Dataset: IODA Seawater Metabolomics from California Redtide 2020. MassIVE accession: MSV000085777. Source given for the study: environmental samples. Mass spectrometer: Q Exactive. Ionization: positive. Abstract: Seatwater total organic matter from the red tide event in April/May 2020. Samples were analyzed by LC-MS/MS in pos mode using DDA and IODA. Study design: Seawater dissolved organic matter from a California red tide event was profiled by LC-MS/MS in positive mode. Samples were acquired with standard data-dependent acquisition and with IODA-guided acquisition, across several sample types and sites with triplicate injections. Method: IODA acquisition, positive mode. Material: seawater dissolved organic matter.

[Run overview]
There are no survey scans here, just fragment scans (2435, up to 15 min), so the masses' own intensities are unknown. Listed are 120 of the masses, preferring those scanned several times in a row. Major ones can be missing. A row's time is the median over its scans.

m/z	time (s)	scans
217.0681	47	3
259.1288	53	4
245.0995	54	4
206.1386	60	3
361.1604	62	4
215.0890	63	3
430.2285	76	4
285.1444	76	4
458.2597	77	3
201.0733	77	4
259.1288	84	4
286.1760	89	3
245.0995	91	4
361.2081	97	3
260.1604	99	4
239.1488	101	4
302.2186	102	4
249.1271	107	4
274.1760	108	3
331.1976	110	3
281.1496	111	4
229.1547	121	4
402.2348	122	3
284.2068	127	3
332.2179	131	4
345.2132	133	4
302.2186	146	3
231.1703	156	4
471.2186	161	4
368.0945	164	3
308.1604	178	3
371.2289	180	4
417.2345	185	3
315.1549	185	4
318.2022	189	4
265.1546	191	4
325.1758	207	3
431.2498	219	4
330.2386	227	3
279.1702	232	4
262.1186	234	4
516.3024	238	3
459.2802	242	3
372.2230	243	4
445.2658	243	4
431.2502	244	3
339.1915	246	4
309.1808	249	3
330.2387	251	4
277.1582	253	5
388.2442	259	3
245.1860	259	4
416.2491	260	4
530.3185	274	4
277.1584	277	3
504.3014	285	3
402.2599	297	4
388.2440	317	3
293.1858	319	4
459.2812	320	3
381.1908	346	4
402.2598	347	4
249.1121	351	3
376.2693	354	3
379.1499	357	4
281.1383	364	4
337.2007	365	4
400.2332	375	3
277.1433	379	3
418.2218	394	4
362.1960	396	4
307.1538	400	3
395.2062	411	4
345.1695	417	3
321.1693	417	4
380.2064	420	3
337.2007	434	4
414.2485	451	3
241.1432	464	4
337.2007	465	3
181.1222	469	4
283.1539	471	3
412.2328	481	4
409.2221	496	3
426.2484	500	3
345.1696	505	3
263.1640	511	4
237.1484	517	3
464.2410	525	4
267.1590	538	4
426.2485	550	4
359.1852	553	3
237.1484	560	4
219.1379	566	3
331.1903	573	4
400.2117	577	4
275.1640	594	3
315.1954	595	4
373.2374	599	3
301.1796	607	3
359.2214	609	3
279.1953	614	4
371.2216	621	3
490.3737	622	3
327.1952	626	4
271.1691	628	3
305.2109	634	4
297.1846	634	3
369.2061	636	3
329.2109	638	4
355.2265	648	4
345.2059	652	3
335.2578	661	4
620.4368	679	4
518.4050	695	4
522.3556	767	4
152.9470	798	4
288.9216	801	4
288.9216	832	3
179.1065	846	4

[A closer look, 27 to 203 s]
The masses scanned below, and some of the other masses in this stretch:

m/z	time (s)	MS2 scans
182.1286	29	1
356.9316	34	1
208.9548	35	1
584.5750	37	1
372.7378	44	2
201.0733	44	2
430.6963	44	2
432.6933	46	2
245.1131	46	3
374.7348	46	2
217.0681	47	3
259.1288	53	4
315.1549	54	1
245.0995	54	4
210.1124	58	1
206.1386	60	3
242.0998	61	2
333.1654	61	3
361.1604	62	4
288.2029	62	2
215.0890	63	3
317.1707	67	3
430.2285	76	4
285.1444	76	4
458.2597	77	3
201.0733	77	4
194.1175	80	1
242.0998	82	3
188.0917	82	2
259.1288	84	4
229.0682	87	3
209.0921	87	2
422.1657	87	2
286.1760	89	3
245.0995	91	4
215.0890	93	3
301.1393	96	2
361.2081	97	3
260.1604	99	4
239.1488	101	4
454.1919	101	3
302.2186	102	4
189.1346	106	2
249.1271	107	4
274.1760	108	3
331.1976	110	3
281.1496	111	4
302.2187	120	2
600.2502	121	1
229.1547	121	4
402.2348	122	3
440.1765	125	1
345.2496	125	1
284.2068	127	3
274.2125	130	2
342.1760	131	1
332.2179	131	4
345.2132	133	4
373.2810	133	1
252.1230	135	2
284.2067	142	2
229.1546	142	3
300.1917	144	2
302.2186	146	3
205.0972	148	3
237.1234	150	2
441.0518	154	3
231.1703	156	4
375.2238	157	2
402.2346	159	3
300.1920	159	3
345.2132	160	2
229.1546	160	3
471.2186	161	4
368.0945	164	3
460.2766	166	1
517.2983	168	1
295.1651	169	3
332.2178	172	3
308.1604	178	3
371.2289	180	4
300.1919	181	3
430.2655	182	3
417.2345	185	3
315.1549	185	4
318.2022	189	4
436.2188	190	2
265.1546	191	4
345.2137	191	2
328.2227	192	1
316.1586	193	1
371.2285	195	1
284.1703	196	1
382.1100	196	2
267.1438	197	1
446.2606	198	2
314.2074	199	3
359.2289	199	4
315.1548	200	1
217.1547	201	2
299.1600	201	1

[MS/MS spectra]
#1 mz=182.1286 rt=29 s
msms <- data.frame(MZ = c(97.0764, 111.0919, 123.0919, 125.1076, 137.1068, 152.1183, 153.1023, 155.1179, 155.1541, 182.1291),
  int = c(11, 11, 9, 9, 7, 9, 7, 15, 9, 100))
Ion formula C9H16N3O+; adduct and structure open.
Fragment ions: m/z 182.1291 precursor; m/z 155.1179 C8H15N2O+ loss of HCN; m/z 153.1023 C8H13N2O+ loss of CH3N; m/z 152.1183 C8H14N3+ loss of CH2O; m/z 137.1068 C8H13N2+ loss of CH3NO; m/z 125.1076 C7H13N2+ loss of C2H3NO; m/z 123.0919 C7H11N2+ loss of C2H5NO; m/z 111.0919 C6H11N2+ loss of C3H5NO; m/z 97.0764 C5H9N2+ loss of C4H7NO

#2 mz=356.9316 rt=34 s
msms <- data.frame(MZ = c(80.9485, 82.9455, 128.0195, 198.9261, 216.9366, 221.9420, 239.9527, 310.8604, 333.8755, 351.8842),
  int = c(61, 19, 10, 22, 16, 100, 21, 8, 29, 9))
Likely inorganic or metal-containing ion.

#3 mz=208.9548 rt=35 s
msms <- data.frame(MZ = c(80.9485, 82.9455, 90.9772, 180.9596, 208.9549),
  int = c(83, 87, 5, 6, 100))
Likely inorganic or metal-containing ion.

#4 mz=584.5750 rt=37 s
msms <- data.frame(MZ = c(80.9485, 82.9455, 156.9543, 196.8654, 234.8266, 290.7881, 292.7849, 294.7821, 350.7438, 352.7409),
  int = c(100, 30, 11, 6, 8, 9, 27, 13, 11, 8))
Likely inorganic or metal-containing ion.

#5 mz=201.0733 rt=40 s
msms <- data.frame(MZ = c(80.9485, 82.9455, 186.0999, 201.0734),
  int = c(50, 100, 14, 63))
Best ion formula, uncertain: C7H14NaO5+. This spectrum alone may not be enough to confirm it. Much of the strong signal is not assigned to this ion.

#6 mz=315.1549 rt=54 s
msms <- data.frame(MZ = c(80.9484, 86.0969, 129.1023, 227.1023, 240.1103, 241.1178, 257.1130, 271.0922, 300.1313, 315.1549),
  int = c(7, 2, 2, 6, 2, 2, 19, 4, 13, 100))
Likely formula C14H22N2O6 ([M+H]+, ion C14H23N2O6+).
Fragment ions: m/z 315.1549 precursor; m/z 300.1313 C13H20N2O6+•; m/z 271.0922 C11H15N2O6+ loss of C3H8; m/z 257.1130 C11H17N2O5+ loss of C3H6O; m/z 241.1178 C11H17N2O4+ loss of C3H6O2; m/z 240.1103 C11H16N2O4+•; m/z 227.1023 C10H15N2O4+ loss of C4H8O2; m/z 129.1023 C6H13N2O+; m/z 86.0969 C5H12N+

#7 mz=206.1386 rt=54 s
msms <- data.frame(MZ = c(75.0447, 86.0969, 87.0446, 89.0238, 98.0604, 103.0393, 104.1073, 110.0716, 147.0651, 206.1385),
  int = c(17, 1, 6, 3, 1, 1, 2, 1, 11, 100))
Ion formula C9H20NO4+; adduct and structure open.
Fragment ions: m/z 206.1385 precursor; m/z 147.0651 C6H11O4+ loss of C3H9N; m/z 104.1073 C5H14NO+; m/z 103.0393 C4H7O3+; m/z 98.0604 C5H8NO+; m/z 89.0238 C3H5O3+; m/z 87.0446 C4H7O2+; m/z 86.0969 C5H12N+; m/z 75.0447 C3H7O2+

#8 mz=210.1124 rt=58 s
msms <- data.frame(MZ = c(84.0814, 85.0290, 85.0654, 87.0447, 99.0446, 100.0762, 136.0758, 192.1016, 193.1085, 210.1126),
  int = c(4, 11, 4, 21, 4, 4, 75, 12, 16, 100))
Ion formula C11H16NO3+; adduct and structure open.
Fragment ions: m/z 210.1126 precursor; m/z 192.1016 C11H14NO2+ loss of H2O; m/z 136.0758 C8H10NO+ loss of C3H6O2; m/z 100.0762 C5H10NO+; m/z 99.0446 C5H7O2+; m/z 87.0447 C4H7O2+; m/z 85.0654 C5H9O+; m/z 85.0290 C4H5O2+; m/z 84.0814 C5H10N+

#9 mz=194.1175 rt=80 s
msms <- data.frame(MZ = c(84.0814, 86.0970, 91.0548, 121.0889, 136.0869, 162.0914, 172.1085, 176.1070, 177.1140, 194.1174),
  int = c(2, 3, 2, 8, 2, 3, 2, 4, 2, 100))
Ion formula C11H16NO2+; adduct and structure open.
Fragment ions: m/z 194.1174 precursor; m/z 176.1070 C11H14NO+ loss of H2O; m/z 162.0914 C10H12NO+ loss of CH4O; m/z 91.0548 C7H7+; m/z 86.0970 C5H12N+; m/z 84.0814 C5H10N+

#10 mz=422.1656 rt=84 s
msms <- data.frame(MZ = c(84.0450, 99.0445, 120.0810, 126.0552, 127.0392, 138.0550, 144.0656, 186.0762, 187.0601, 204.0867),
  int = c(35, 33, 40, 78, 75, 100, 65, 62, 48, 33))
Ion formula C17H28NO11+; adduct and structure open. Class: Organooxygen compounds.
Fragment ions: m/z 204.0867 C8H14NO5+; m/z 187.0601 C8H11O5+; m/z 186.0762 C8H12NO4+; m/z 144.0656 C6H10NO3+; m/z 138.0550 C7H8NO2+; m/z 127.0392 C6H7O3+; m/z 126.0552 C6H8NO2+; m/z 120.0810 C8H10N+; m/z 99.0445 C5H7O2+; m/z 84.0450 C4H6NO+

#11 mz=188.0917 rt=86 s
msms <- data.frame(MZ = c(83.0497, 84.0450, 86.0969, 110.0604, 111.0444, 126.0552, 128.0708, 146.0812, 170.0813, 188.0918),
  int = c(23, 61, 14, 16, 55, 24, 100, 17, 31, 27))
Ion formula C8H14NO4+; adduct and structure open.
Fragment ions: m/z 188.0918 precursor; m/z 170.0813 C8H12NO3+ loss of H2O; m/z 146.0812 C6H12NO3+ loss of C2H2O; m/z 128.0708 C6H10NO2+ loss of C2H4O2; m/z 126.0552 C6H8NO2+ loss of C2H6O2; m/z 111.0444 C6H7O2+ loss of C2H7NO2; m/z 110.0604 C6H8NO+ loss of C2H6O3; m/z 86.0969 C5H12N+; m/z 84.0450 C4H6NO+; m/z 83.0497 C5H7O+

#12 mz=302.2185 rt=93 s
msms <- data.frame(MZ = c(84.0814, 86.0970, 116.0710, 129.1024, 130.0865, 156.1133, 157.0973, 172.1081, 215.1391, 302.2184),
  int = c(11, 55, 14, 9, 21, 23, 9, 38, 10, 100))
Likely formula C13H27N5O3 ([M+H]+, ion C13H28N5O3+).
Fragment ions: m/z 302.2184 precursor; m/z 215.1391 C10H19N2O3+ loss of C3H9N3; m/z 172.1081 C7H14N3O2+; m/z 157.0973 C7H13N2O2+; m/z 156.1133 C7H14N3O+; m/z 130.0865 C6H12NO2+; m/z 129.1024 C6H13N2O+; m/z 116.0710 C5H10NO2+; m/z 86.0970 C5H12N+; m/z 84.0814 C5H10N+

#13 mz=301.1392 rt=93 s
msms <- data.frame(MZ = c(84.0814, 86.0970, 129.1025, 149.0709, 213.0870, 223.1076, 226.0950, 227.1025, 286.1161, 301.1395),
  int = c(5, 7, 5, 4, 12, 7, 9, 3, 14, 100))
Likely formula C13H20N2O6 ([M+H]+, ion C13H21N2O6+).
Fragment ions: m/z 301.1395 precursor; m/z 286.1161 C12H18N2O6+•; m/z 227.1025 C10H15N2O4+ loss of C3H6O2; m/z 226.0950 C10H14N2O4+•; m/z 223.1076 C11H15N2O3+ loss of C2H6O3; m/z 213.0870 C9H13N2O4+ loss of C4H8O2; m/z 149.0709 C8H9N2O+; m/z 129.1025 C6H13N2O+; m/z 86.0970 C5H12N+; m/z 84.0814 C5H10N+

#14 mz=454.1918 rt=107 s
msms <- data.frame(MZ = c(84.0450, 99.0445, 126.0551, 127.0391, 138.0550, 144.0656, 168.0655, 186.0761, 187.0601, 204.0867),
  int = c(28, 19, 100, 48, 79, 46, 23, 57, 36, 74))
Ion formula C18H32NO12+; adduct and structure open.
Fragment ions: m/z 204.0867 C8H14NO5+; m/z 187.0601 C8H11O5+; m/z 186.0761 C8H12NO4+; m/z 168.0655 C8H10NO3+; m/z 144.0656 C6H10NO3+; m/z 138.0550 C7H8NO2+; m/z 127.0391 C6H7O3+; m/z 126.0551 C6H8NO2+; m/z 99.0445 C5H7O2+; m/z 84.0450 C4H6NO+

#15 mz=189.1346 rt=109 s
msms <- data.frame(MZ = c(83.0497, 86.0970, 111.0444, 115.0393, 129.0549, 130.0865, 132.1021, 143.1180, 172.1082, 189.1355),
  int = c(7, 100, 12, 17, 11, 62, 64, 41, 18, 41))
Ion formula C7H17N4O2+; adduct and structure open.
Fragment ions: m/z 189.1355 precursor; m/z 172.1082 C7H14N3O2+ loss of NH3; m/z 132.1021 C6H14NO2+ loss of CH3N3; m/z 130.0865 C6H12NO2+ loss of CH5N3; m/z 86.0970 C5H12N+; m/z 83.0497 C5H7O+

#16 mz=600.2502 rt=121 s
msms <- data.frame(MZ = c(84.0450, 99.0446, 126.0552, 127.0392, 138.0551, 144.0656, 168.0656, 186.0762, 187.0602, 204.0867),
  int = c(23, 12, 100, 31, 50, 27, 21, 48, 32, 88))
Likely formula C24H41NO16 ([M+H]+, ion C24H42NO16+).
Fragment ions: m/z 204.0867 C8H14NO5+; m/z 187.0602 C8H11O5+; m/z 186.0762 C8H12NO4+; m/z 168.0656 C8H10NO3+; m/z 144.0656 C6H10NO3+; m/z 138.0551 C7H8NO2+; m/z 127.0392 C6H7O3+; m/z 126.0552 C6H8NO2+; m/z 99.0446 C5H7O2+; m/z 84.0450 C4H6NO+

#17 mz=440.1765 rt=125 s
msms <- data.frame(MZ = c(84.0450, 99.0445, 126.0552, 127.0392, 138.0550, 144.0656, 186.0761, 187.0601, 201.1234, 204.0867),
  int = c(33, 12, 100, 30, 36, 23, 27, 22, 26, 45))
Likely formula C17H29NO12 ([M+H]+, ion C17H30NO12+).
Fragment ions: m/z 204.0867 C8H14NO5+; m/z 187.0601 C8H11O5+; m/z 186.0761 C8H12NO4+; m/z 144.0656 C6H10NO3+; m/z 138.0550 C7H8NO2+; m/z 127.0392 C6H7O3+; m/z 126.0552 C6H8NO2+; m/z 99.0445 C5H7O2+; m/z 84.0450 C4H6NO+

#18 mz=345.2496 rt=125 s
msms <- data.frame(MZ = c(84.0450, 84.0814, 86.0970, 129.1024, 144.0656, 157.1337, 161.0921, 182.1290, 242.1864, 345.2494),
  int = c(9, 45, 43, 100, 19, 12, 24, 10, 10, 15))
Likely formula C16H32N4O4 ([M+H]+, ion C16H33N4O4+).
Fragment ions: m/z 345.2494 precursor; m/z 242.1864 C12H24N3O2+; m/z 182.1290 C9H16N3O+; m/z 161.0921 C6H13N2O3+; m/z 157.1337 C8H17N2O+; m/z 144.0656 C6H10NO3+; m/z 129.1024 C6H13N2O+; m/z 86.0970 C5H12N+; m/z 84.0814 C5H10N+; m/z 84.0450 C4H6NO+

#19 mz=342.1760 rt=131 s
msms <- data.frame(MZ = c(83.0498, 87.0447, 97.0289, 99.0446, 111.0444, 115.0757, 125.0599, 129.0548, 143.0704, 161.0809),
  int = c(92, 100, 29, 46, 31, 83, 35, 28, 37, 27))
Likely formula C13H24O9 ([M+NH4]+, ion C13H28NO9+).
Fragment ions: m/z 161.0809 C7H13O4+; m/z 143.0704 C7H11O3+; m/z 129.0548 C6H9O3+; m/z 125.0599 C7H9O2+; m/z 115.0757 C6H11O2+; m/z 111.0444 C6H7O2+; m/z 99.0446 C5H7O2+; m/z 97.0289 C5H5O2+; m/z 87.0447 C4H7O2+; m/z 83.0498 C5H7O+

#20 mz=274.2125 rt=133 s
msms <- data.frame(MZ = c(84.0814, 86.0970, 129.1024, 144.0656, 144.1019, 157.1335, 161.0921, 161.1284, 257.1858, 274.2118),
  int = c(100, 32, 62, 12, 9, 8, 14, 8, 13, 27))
Likely formula C13H27N3O3 ([M+H]+, ion C13H28N3O3+).
Fragment ions: m/z 274.2118 precursor; m/z 257.1858 C13H25N2O3+ loss of NH3; m/z 161.1284 C7H17N2O2+; m/z 161.0921 C6H13N2O3+; m/z 157.1335 C8H17N2O+; m/z 144.1019 C7H14NO2+; m/z 144.0656 C6H10NO3+; m/z 129.1024 C6H13N2O+; m/z 86.0970 C5H12N+; m/z 84.0814 C5H10N+

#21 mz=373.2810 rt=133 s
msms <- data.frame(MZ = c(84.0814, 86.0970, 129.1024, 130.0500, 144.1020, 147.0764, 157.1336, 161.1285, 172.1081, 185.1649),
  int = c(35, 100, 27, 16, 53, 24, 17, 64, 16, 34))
Likely formula C18H36N4O4 ([M+H]+, ion C18H37N4O4+). Class: Polypeptides.
Fragment ions: m/z 185.1649 C10H21N2O+; m/z 172.1081 C7H14N3O2+; m/z 161.1285 C7H17N2O2+; m/z 157.1336 C8H17N2O+; m/z 147.0764 C5H11N2O3+; m/z 144.1020 C7H14NO2+; m/z 130.0500 C5H8NO3+; m/z 129.1024 C6H13N2O+; m/z 86.0970 C5H12N+; m/z 84.0814 C5H10N+

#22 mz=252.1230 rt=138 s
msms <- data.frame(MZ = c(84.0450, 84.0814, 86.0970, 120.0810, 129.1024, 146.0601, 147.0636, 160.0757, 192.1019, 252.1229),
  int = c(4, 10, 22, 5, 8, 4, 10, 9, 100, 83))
Likely formula C13H17NO4 ([M+H]+, ion C13H18NO4+).
Fragment ions: m/z 252.1229 precursor; m/z 192.1019 C11H14NO2+ loss of C2H4O2; m/z 160.0757 C10H10NO+ loss of C3H8O3; m/z 146.0601 C9H8NO+; m/z 120.0810 C8H10N+; m/z 86.0970 C5H12N+; m/z 84.0814 C5H10N+; m/z 84.0450 C4H6NO+

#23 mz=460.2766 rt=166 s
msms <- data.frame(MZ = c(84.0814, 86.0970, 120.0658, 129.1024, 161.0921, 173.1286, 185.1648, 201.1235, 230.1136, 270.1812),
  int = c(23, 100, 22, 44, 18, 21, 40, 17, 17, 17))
Likely formula C20H37N5O7 ([M+H]+, ion C20H38N5O7+).
Fragment ions: m/z 270.1812 C13H24N3O3+; m/z 230.1136 C9H16N3O4+; m/z 201.1235 C9H17N2O3+; m/z 185.1648 C10H21N2O+; m/z 173.1286 C8H17N2O2+; m/z 161.0921 C6H13N2O3+; m/z 129.1024 C6H13N2O+; m/z 120.0658 C4H10NO3+; m/z 86.0970 C5H12N+; m/z 84.0814 C5H10N+

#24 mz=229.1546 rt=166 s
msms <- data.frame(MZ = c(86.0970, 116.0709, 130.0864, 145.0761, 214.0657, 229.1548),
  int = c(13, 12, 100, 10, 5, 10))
Likely formula C11H20N2O3 ([M+H]+, ion C11H21N2O3+).
Fragment ions: m/z 229.1548 precursor; m/z 145.0761 C9H9N2+; m/z 130.0864 C6H12NO2+ loss of C5H9NO; m/z 116.0709 C5H10NO2+; m/z 86.0970 C5H12N+

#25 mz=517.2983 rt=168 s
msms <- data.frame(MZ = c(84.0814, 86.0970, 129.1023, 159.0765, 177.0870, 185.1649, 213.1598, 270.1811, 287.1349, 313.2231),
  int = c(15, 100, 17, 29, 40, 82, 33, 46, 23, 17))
Likely formula C22H40N6O8 ([M+H]+, ion C22H41N6O8+).
Fragment ions: m/z 313.2231 C15H29N4O3+; m/z 287.1349 C11H19N4O5+; m/z 270.1811 C13H24N3O3+; m/z 213.1598 C11H21N2O2+; m/z 185.1649 C10H21N2O+; m/z 177.0870 C6H13N2O4+; m/z 159.0765 C6H11N2O3+; m/z 129.1023 C6H13N2O+; m/z 86.0970 C5H12N+; m/z 84.0814 C5H10N+

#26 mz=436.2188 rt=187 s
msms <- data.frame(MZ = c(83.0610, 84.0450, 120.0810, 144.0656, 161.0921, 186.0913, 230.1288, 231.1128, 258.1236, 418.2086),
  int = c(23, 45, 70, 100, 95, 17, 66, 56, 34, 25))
Likely formula C20H29N5O6 ([M+H]+, ion C20H30N5O6+).
Structure candidates for C20H29N5O6 [M+H]+, most likely first: 0.17 COC(=O)C(CCC(N)=O)NC(=O)C(Cc1ccccc1)NC(=O)C(N)CCC(N)=O (in silico); 0.83 not listed
Fragment ions: m/z 418.2086 C20H28N5O5+ loss of H2O; m/z 258.1236 C14H16N3O2+; m/z 231.1128 C13H15N2O2+; m/z 230.1288 C13H16N3O+; m/z 186.0913 C12H12NO+; m/z 161.0921 C6H13N2O3+; m/z 144.0656 C6H10NO3+; m/z 120.0810 C8H10N+; m/z 84.0450 C4H6NO+; m/z 83.0610 C4H7N2+

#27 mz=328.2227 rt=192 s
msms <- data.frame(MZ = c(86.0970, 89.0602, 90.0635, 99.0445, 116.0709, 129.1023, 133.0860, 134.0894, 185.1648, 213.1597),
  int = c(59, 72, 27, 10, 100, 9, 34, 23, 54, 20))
Likely formula C16H29N3O4 ([M+H]+, ion C16H30N3O4+).
Structure candidates for C16H29N3O4 [M+H]+, most likely first: 0.06 Leu-Val-Pro, CC(C)CC(N)C(=O)NC(C(=O)N1CCCC1C(=O)O)C(C)C; 0.04 Val-Leu-Pro, CC(C)CC(NC(=O)C(N)C(C)C)C(=O)N1CCCC1C(=O)O; 0.03 Val-Ile-Pro, CCC(C)C(NC(=O)C(N)C(C)C)C(=O)N1CCCC1C(=O)O; 0.03 Ile-Val-Pro, CCC(C)C(N)C(=O)NC(C(=O)N1CCCC1C(=O)O)C(C)C; 0.84 not listed
Fragment ions: m/z 213.1597 C11H21N2O2+; m/z 185.1648 C10H21N2O+; m/z 129.1023 C6H13N2O+; m/z 116.0709 C5H10NO2+; m/z 99.0445 C5H7O2+; m/z 86.0970 C5H12N+

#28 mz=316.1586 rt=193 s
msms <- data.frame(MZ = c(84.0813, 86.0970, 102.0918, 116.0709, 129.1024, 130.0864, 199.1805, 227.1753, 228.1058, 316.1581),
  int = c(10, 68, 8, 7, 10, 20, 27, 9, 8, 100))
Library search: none. No formula scored well. Low-mass fragments fit 130.0864 C6H12NO2+, 129.1024 C6H13N2O+, 116.0709 C5H10NO2+, 102.0918 C5H12NO+.

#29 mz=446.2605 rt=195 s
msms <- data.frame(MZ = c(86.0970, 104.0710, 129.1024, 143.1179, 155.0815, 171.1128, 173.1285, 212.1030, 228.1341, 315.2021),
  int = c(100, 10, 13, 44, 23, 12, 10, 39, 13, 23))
Best ion formula, uncertain: C19H36N5O7+. This spectrum alone may not be enough to confirm it.
Fragment ions: m/z 315.2021 C14H27N4O4+; m/z 228.1341 C10H18N3O3+; m/z 212.1030 C9H14N3O3+; m/z 173.1285 C8H17N2O2+; m/z 171.1128 C8H15N2O2+; m/z 155.0815 C7H11N2O2+; m/z 143.1179 C7H15N2O+; m/z 129.1024 C6H13N2O+; m/z 104.0710 C4H10NO2+; m/z 86.0970 C5H12N+

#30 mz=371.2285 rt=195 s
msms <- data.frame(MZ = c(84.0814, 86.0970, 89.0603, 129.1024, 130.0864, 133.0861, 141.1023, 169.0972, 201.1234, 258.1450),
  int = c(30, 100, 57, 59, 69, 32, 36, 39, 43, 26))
Best ion formula, uncertain: C17H31N4O5+.
Fragment ions: m/z 258.1450 C11H20N3O4+; m/z 201.1234 C9H17N2O3+; m/z 169.0972 C8H13N2O2+; m/z 141.1023 C7H13N2O+; m/z 130.0864 C6H12NO2+; m/z 129.1024 C6H13N2O+; m/z 86.0970 C5H12N+; m/z 84.0814 C5H10N+

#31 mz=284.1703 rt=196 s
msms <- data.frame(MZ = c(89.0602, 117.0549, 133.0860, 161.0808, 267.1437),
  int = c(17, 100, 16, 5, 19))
Tentatively COC(=O)COCCOCCOCCOCCO (C11H22O7, [M+NH4]+).
Structure candidates for C11H22O7 [M+NH4]+, most likely first: 0.69 COC(=O)COCCOCCOCCOCCO; 0.31 not listed
Fragment ions: m/z 267.1437 C11H23O7+ loss of NH3; m/z 117.0549 C5H9O3+; m/z 89.0602 C4H9O2+

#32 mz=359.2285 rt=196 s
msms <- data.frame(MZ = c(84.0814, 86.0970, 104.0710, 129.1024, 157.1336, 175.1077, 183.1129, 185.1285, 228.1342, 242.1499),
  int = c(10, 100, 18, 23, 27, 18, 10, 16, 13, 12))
Likely formula C16H30N4O5 ([M+H]+, ion C16H31N4O5+).
Fragment ions: m/z 242.1499 C11H20N3O3+; m/z 228.1342 C10H18N3O3+; m/z 185.1285 C9H17N2O2+; m/z 183.1129 C9H15N2O2+; m/z 175.1077 C7H15N2O3+; m/z 157.1336 C8H17N2O+; m/z 129.1024 C6H13N2O+; m/z 104.0710 C4H10NO2+; m/z 86.0970 C5H12N+; m/z 84.0814 C5H10N+

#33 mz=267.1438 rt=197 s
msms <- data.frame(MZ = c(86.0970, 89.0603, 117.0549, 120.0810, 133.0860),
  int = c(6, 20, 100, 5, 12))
Elutes with scan 31, and the two masses fit one molecule, C11H22O7, as [M+NH4]+ there and [M+H]+ here. That would make the ion C11H23O7+.
Structure candidates for C11H22O7 [M+H]+, most likely first: 0.37 COC(=O)COCCOCCOCCOCCO; 0.63 not listed
Fragment ions: m/z 117.0549 C5H9O3+; m/z 89.0603 C4H9O2+

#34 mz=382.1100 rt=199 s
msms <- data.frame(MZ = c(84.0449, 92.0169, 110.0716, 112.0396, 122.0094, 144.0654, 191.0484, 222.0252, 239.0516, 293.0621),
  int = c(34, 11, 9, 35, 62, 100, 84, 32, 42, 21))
Likely formula C13H23N3O6S2 ([M+H]+, ion C13H24N3O6S2+). Class: Carboxylic acids and derivatives.
Fragment ions: m/z 293.0621 C10H17N2O4S2+ loss of C3H7NO2; m/z 239.0516 C7H15N2O3S2+; m/z 222.0252 C7H12NO3S2+; m/z 191.0484 C6H11N2O3S+; m/z 144.0654 C6H10NO3+; m/z 112.0396 C5H6NO2+; m/z 110.0716 C5H8N3+; m/z 92.0169 C2H6NOS+; m/z 84.0449 C4H6NO+

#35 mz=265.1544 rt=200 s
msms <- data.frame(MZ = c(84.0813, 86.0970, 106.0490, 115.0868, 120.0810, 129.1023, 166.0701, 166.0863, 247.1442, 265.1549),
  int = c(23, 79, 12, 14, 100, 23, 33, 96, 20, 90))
Likely formula C14H20N2O3 ([M+H]+, ion C14H21N2O3+).
Fragment ions: m/z 265.1549 precursor; m/z 247.1442 C14H19N2O2+ loss of H2O; m/z 166.0863 C9H12NO2+ loss of C5H9NO; m/z 129.1023 C6H13N2O+; m/z 120.0810 C8H10N+; m/z 115.0868 C5H11N2O+; m/z 106.0490 C3H8NO3+; m/z 86.0970 C5H12N+; m/z 84.0813 C5H10N+

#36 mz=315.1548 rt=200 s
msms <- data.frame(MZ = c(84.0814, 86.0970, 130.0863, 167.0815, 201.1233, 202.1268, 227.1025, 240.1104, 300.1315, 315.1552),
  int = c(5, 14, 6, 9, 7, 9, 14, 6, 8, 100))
Best ion formula, uncertain: C14H23N2O6+.
Fragment ions: m/z 315.1552 precursor; m/z 300.1315 C13H20N2O6+•; m/z 240.1104 C11H16N2O4+•; m/z 227.1025 C10H15N2O4+ loss of C4H8O2; m/z 201.1233 C9H17N2O3+; m/z 167.0815 C8H11N2O2+; m/z 130.0863 C6H12NO2+; m/z 86.0970 C5H12N+; m/z 84.0814 C5H10N+

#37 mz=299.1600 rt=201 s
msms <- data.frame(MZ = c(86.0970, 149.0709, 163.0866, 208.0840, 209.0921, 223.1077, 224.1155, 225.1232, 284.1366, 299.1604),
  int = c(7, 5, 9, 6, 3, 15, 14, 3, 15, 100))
Best ion formula, uncertain: C14H23N2O5+. This spectrum alone may not be enough to confirm it.
Fragment ions: m/z 299.1604 precursor; m/z 284.1366 C13H20N2O5+•; m/z 225.1232 C11H17N2O3+ loss of C3H6O2; m/z 224.1155 C11H16N2O3+•; m/z 223.1077 C11H15N2O3+ loss of C3H8O2; m/z 209.0921 C10H13N2O3+ loss of C4H10O2; m/z 208.0840 C10H12N2O3+•; m/z 163.0866 C9H11N2O+; m/z 149.0709 C8H9N2O+; m/z 86.0970 C5H12N+

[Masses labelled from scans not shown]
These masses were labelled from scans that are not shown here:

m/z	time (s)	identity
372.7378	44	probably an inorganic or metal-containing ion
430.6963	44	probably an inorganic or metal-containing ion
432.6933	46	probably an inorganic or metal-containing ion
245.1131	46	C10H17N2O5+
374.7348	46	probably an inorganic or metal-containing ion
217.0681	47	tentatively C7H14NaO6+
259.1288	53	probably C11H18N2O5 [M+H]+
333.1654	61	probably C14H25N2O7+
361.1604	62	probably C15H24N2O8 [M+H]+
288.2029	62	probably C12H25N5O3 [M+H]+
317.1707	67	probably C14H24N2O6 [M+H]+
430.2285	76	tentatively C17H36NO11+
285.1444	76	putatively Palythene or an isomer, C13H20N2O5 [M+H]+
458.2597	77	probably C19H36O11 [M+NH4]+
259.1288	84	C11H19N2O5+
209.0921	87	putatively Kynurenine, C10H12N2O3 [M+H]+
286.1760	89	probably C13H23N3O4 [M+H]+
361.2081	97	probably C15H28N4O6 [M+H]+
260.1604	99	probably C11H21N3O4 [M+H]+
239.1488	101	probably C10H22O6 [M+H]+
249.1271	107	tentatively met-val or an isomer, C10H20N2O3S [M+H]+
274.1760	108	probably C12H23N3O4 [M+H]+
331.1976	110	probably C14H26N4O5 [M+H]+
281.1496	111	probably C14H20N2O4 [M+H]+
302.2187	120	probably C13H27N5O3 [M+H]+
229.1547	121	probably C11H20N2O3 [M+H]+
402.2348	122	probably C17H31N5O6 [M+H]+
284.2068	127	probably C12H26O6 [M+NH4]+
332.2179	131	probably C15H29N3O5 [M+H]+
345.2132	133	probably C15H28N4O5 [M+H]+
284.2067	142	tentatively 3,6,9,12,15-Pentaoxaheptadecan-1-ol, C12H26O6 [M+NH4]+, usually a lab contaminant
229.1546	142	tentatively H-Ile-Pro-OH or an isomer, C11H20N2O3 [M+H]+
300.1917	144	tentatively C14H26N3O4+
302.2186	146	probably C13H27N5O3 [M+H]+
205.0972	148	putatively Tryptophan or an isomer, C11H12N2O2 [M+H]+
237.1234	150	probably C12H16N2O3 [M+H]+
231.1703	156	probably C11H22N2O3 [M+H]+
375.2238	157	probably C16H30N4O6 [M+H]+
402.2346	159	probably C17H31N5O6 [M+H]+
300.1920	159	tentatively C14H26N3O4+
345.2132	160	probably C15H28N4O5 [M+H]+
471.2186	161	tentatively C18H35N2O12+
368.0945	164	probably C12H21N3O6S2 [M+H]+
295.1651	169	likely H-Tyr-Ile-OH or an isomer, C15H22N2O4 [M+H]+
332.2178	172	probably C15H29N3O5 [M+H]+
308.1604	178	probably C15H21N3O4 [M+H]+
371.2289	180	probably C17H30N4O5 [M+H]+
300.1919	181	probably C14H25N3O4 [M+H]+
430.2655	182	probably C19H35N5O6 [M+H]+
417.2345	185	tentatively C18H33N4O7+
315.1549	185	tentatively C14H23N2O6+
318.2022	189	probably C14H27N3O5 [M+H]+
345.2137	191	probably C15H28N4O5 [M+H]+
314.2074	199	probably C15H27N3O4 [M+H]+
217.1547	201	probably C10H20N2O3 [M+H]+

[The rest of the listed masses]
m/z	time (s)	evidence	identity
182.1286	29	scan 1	C9H16N3O+
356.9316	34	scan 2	probably an inorganic or metal-containing ion
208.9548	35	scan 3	probably an inorganic or metal-containing ion
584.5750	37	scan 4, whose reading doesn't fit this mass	unassigned
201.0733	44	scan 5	tentatively C7H14NaO5+ (the spectrum may be mixed)
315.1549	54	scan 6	probably C14H22N2O6 [M+H]+
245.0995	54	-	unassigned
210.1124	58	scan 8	C11H16NO3+
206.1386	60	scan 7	C9H20NO4+
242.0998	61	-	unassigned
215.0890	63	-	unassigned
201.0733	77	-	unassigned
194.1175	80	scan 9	C11H16NO2+
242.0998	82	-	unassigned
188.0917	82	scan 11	C8H14NO4+
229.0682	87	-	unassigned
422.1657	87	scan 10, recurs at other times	C17H28NO11+ (perhaps background, or a peak's tail)
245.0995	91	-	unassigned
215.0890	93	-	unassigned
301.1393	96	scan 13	probably C13H20N2O6 [M+H]+
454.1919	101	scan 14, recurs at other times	C18H32NO12+ (perhaps background, or a peak's tail)
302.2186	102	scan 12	probably C13H27N5O3 [M+H]+
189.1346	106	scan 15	C7H17N4O2+
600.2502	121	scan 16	probably C24H41NO16 [M+H]+
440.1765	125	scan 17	probably C17H29NO12 [M+H]+
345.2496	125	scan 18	probably C16H32N4O4 [M+H]+
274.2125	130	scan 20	probably C13H27N3O3 [M+H]+
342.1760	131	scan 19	probably C13H24O9 [M+NH4]+
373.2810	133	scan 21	probably C18H36N4O4 [M+H]+
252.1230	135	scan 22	probably C13H17NO4 [M+H]+
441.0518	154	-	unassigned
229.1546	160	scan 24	probably C11H20N2O3 [M+H]+
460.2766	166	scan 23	probably C20H37N5O7 [M+H]+
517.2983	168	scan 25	probably C22H40N6O8 [M+H]+
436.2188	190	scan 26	probably C20H29N5O6 [M+H]+
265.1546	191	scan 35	probably C14H20N2O3 [M+H]+
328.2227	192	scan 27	probably C16H29N3O4 [M+H]+
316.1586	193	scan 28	unassigned
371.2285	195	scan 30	tentatively C17H31N4O5+
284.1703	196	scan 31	tentatively COC(=O)COCCOCCOCCOCCO, C11H22O7 [M+NH4]+, usually a lab contaminant
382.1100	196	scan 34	probably C13H23N3O6S2 [M+H]+
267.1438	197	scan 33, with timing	probably [M+H]+ of the molecule that gives 284.1703 (tentatively COC(=O)COCCOCCOCCOCCO), usually a lab contaminant
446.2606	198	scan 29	tentatively C19H36N5O7+
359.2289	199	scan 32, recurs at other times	probably C16H30N4O5 [M+H]+ (perhaps background, or a peak's tail)
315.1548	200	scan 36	tentatively C14H23N2O6+
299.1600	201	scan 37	tentatively C14H23N2O5+

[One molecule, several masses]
- At 196 s, 2 masses probably come from one molecule, tentatively COC(=O)COCCOCCOCCOCCO (C11H22O7), usually a lab contaminant: 284.1703 [M+NH4]+ and 267.1438 [M+H]+.